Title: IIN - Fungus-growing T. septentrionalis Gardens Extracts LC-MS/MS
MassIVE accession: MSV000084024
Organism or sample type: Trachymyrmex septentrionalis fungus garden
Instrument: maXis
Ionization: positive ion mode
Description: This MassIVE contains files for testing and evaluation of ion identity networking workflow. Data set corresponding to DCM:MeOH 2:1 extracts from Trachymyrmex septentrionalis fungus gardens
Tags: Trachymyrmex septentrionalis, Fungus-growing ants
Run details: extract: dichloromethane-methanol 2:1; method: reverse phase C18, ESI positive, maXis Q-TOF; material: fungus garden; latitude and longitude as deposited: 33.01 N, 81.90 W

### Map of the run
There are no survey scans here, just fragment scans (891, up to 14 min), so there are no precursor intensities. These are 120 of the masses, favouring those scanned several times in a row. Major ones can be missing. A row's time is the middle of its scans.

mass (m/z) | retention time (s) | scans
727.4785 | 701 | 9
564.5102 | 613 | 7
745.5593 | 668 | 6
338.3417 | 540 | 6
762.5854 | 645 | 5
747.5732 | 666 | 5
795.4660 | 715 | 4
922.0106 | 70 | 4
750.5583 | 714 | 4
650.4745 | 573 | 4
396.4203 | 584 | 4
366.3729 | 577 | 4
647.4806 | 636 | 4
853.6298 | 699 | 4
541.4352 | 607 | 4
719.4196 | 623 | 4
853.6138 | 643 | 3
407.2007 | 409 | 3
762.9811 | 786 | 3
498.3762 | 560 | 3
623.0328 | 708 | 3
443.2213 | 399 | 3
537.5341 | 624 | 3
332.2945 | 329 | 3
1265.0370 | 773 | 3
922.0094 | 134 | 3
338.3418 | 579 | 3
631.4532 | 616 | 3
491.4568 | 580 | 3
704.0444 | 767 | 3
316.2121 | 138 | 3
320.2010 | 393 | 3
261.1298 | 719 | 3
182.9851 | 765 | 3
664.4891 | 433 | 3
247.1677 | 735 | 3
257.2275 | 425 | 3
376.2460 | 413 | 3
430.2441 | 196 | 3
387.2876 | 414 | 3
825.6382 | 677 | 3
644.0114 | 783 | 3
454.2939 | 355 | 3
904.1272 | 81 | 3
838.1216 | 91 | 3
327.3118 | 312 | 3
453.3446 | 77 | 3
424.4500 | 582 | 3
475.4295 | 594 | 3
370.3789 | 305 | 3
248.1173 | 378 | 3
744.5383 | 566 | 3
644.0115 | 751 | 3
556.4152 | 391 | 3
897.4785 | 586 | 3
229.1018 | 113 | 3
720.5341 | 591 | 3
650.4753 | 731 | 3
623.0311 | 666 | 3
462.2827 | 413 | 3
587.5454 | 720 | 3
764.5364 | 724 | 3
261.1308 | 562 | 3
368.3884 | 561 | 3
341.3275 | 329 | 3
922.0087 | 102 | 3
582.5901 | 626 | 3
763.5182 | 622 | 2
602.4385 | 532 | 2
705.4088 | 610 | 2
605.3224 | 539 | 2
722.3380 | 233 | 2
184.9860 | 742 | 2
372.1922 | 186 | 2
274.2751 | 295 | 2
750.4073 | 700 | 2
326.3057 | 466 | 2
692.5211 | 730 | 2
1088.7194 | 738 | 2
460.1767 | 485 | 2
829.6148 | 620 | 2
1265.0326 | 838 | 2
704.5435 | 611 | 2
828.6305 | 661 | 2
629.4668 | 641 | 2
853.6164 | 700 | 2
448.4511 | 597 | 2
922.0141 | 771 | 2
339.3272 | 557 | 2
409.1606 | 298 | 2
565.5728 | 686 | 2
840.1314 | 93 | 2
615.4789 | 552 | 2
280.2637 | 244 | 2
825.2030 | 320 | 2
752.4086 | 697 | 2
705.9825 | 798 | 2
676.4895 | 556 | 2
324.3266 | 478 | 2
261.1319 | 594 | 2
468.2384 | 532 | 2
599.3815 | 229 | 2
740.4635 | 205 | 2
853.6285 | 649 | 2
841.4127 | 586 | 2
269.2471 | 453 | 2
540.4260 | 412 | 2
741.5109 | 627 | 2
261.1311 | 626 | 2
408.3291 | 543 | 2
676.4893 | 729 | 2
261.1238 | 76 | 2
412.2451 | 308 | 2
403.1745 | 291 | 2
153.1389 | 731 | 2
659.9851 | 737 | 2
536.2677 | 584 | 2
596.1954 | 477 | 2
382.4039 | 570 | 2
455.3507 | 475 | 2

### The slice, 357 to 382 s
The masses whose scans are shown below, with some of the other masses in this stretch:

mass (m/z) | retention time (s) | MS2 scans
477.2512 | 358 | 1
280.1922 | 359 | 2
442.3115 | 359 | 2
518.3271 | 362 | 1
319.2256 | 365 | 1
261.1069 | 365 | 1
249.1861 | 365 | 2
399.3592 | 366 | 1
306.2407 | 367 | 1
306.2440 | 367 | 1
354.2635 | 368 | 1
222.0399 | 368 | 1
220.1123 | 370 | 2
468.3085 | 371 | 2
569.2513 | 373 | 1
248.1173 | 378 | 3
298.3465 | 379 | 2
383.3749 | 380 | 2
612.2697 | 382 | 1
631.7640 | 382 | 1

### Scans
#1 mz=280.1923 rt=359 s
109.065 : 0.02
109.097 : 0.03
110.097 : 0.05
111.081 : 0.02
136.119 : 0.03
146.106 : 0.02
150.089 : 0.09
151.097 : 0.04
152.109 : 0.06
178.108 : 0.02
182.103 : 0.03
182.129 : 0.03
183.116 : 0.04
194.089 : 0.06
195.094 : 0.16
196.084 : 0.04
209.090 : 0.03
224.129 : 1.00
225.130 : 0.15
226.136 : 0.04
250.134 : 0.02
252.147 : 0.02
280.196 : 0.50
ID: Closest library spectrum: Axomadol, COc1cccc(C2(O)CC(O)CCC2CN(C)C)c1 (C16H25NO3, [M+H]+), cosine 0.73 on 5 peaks; too weak to name it. Candidate ion formulas, none certain: C16H26NO3+ 0.17. Neutral losses: C4H8 to 224.129. Fragments with one fitting formula: 110.097 C7H12N+.

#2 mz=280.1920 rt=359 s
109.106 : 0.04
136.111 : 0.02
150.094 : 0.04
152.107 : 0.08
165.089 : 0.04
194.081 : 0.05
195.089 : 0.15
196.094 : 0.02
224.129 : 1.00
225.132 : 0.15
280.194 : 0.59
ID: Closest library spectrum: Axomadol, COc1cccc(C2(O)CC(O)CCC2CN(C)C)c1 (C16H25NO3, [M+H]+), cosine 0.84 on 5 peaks; too weak to name it. Candidate ion formulas, none certain: C16H26NO3+ 0.46. Neutral losses: C4H8 to 224.129.

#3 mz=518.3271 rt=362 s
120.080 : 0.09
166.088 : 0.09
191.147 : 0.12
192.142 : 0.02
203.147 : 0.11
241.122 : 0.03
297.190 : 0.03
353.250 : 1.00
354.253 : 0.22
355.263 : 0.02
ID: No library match. Candidate ion formulas, none certain: C30H48NO4S+ 0.13.

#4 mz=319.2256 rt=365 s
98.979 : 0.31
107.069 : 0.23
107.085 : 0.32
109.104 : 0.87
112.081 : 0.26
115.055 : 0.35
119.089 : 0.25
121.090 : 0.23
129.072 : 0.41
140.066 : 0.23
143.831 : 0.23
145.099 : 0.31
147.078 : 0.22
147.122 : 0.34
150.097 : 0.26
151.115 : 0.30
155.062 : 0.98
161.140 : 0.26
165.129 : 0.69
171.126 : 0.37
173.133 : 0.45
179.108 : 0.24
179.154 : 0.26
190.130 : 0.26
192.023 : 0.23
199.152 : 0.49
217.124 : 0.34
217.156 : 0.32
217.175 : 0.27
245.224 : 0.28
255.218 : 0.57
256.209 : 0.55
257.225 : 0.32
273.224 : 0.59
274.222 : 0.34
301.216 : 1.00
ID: Likely formula C20H30O3 ([M+H]+, ion C20H31O3+). Much of the strong signal is not assigned to this ion.

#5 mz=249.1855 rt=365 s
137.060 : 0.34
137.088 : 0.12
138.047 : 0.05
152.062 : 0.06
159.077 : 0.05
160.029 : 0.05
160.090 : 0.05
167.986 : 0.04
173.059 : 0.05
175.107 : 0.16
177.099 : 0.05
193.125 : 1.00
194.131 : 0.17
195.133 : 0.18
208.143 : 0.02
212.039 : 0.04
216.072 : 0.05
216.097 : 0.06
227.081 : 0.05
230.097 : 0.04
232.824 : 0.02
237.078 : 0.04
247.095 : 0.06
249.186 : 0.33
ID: Ion formula probably C16H25O2+. This scan alone may not settle the call. Much of the strong signal is not assigned to this ion.

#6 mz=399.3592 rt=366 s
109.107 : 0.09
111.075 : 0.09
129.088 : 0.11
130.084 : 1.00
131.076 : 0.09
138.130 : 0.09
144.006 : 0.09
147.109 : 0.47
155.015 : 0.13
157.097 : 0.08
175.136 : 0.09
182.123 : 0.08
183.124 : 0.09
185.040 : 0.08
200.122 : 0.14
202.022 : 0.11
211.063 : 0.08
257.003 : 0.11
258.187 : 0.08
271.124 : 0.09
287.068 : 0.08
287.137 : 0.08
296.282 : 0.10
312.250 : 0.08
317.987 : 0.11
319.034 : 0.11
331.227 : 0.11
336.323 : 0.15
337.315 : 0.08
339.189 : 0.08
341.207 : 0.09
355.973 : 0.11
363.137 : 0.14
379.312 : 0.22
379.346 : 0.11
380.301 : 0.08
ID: Ion formula probably C23H47N2O3+. This scan alone may not settle the call. Much of the strong signal is not assigned to this ion.

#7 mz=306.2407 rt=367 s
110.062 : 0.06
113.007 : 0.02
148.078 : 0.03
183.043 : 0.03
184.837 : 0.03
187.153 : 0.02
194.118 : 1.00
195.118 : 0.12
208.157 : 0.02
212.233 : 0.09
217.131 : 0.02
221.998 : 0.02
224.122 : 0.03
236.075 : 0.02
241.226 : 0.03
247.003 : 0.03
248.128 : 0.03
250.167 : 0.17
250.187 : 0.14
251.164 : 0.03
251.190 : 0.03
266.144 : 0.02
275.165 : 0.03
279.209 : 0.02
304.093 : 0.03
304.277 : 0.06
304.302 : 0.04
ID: Ion formula probably C19H32NO2+. This scan alone may not settle the call.
Fragment ions:
194.118 C11H16NO2+

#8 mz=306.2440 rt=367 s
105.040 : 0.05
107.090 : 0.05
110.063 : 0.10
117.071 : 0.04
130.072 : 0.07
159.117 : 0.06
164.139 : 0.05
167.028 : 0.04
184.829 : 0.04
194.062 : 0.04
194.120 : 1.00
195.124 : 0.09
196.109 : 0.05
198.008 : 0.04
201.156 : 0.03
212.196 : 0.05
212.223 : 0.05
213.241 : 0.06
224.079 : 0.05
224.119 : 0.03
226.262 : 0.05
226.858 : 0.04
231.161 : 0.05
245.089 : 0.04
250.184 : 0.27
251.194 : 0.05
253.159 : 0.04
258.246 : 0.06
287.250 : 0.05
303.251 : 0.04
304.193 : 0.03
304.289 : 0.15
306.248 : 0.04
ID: Ion formula probably C19H32NO2+. This scan alone may not settle the call. Much of the strong signal is not assigned to this ion.

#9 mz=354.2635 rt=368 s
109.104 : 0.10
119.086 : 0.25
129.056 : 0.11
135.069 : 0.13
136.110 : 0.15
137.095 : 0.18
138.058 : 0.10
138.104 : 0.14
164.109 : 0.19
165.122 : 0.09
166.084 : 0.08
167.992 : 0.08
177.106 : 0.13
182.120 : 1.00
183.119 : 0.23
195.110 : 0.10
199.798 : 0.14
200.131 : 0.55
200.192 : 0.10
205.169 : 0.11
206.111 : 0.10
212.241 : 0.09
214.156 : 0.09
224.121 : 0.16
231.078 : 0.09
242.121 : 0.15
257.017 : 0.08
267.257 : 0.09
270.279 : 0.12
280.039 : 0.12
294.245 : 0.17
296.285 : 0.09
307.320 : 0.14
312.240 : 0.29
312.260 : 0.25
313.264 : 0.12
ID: Composition C20H36NO4+; not identified further. Much of the strong signal is not assigned to this ion.

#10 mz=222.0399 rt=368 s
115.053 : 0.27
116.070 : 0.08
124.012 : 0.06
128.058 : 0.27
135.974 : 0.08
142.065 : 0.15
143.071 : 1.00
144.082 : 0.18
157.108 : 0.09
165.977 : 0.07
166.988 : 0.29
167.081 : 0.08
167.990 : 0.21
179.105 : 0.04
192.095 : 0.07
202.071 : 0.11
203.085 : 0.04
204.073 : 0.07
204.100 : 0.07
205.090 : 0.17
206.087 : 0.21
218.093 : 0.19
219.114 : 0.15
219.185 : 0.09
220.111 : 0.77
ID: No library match. Formula: undetermined.

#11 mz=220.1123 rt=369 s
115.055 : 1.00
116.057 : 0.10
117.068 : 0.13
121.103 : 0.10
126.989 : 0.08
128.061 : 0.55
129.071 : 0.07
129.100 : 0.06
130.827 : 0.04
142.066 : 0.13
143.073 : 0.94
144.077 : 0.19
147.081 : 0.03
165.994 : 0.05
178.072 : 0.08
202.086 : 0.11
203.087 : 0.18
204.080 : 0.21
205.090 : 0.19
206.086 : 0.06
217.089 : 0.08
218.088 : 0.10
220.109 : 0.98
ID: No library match. Candidate ion formulas, none certain: C16H14N+ 0.98. The first would be C16H13N as [M+H]+. Assuming C16H14N+: fragments: 204.080 C15H10N+, 203.087 C16H11+, 142.066 C10H8N+, 129.071 C10H9+, 115.055 C9H7+. Neutral losses: NH3 to 203.087, C6H6 to 142.066.

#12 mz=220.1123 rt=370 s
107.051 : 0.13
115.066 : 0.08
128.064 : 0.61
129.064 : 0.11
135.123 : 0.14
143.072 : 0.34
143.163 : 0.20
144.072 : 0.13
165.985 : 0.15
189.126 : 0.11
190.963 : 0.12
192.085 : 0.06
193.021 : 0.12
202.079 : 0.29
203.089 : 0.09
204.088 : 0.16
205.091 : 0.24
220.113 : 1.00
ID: Likely formula C16H13N ([M+H]+, ion C16H14N+). Much of the strong signal is not assigned to this ion.

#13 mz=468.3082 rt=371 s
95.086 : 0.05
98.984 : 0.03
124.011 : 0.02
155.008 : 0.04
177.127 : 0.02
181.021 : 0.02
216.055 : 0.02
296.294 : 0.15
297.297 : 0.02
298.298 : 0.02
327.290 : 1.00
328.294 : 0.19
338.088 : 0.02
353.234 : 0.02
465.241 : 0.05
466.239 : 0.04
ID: Fragments are those of a lysophosphatidylethanolamine. Mass fits LPE 17:0, C22H46NO7P, as [M+H]+.
Fragment ions:
95.086 C7H11+
296.294 C19H38NO+
327.290 C20H39O3+

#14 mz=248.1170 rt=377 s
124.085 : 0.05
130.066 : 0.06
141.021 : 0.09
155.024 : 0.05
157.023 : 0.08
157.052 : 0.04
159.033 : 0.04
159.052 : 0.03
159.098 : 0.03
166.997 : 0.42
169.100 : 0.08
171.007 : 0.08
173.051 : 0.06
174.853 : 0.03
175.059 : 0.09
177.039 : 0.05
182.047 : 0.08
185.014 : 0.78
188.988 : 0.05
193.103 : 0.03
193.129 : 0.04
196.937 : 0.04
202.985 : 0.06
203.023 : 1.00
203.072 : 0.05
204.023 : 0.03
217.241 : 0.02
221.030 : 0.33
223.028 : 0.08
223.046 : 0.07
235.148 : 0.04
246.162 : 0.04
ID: Reads as metal adduct ion.

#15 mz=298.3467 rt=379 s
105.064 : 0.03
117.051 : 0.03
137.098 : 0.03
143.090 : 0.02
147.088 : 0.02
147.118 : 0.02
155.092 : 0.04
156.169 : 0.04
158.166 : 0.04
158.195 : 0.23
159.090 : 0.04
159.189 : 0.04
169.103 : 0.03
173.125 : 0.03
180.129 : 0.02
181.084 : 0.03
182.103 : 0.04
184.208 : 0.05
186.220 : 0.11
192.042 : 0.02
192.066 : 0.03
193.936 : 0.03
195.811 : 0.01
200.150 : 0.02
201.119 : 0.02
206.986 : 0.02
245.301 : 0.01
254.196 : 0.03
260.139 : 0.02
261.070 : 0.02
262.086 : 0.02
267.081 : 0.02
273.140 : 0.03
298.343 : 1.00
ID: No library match. Formula: undetermined.

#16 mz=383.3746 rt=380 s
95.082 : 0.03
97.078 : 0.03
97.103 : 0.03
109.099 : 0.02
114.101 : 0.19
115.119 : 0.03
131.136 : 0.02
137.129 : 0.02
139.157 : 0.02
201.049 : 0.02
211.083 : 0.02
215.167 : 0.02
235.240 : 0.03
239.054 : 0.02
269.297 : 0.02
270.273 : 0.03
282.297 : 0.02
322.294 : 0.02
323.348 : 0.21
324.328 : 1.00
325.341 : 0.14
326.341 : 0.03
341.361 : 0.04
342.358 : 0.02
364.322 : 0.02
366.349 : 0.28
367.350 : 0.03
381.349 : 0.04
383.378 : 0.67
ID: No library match. Candidate ion formulas, none certain: C22H47N4O+ 0.93. The first would be C22H46N4O as [M+H]+. Assuming C22H47N4O+: assigned ions: 366.349 C22H44N3O+, 341.361 C20H45N4+, 324.328 C21H42NO+, 114.101 C5H12N3+. Neutral losses: NH3 to 366.349.

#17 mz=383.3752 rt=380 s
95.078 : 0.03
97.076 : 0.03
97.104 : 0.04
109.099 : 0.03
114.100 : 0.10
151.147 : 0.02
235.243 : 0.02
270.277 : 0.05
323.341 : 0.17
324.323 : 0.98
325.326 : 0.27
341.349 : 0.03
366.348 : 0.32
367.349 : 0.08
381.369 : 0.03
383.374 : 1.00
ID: Likely formula C22H46N4O ([M+H]+, ion C22H47N4O+). This scan alone may not settle the call.
Candidates for C22H46N4O [M+H]+, with the chance of each:
CCCCCCCCCCCCCCCCC(=O)NCCCCNC(=N)N (in silico): 0.14
other: 0.86
Fragment ions:
323.341 C21H43N2+ loss of CH4N2O
324.323 C21H42NO+ loss of CH5N3
366.348 C22H44N3O+ loss of NH3
383.374 precursor

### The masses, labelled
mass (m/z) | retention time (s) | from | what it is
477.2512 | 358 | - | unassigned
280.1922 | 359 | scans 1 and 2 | unassigned
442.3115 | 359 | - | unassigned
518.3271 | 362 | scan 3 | unassigned
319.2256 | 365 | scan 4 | probably C20H30O3 [M+H]+ (the spectrum may be mixed)
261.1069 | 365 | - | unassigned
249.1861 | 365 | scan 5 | tentatively C16H25O2+ (the spectrum may be mixed)
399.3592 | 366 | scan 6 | tentatively C23H47N2O3+ (the spectrum may be mixed)
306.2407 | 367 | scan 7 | tentatively C19H32NO2+
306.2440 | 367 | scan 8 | tentatively C19H32NO2+ (the spectrum may be mixed)
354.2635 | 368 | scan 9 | probably C20H36NO4+ (the spectrum may be mixed)
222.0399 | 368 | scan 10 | unassigned
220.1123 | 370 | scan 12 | probably C16H13N [M+H]+ (the spectrum may be mixed)
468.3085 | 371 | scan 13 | LPE 17:0, C22H46NO7P [M+H]+
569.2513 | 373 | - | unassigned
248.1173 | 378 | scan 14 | probably a metal adduct ion
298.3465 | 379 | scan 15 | unassigned
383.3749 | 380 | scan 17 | probably C22H46N4O [M+H]+
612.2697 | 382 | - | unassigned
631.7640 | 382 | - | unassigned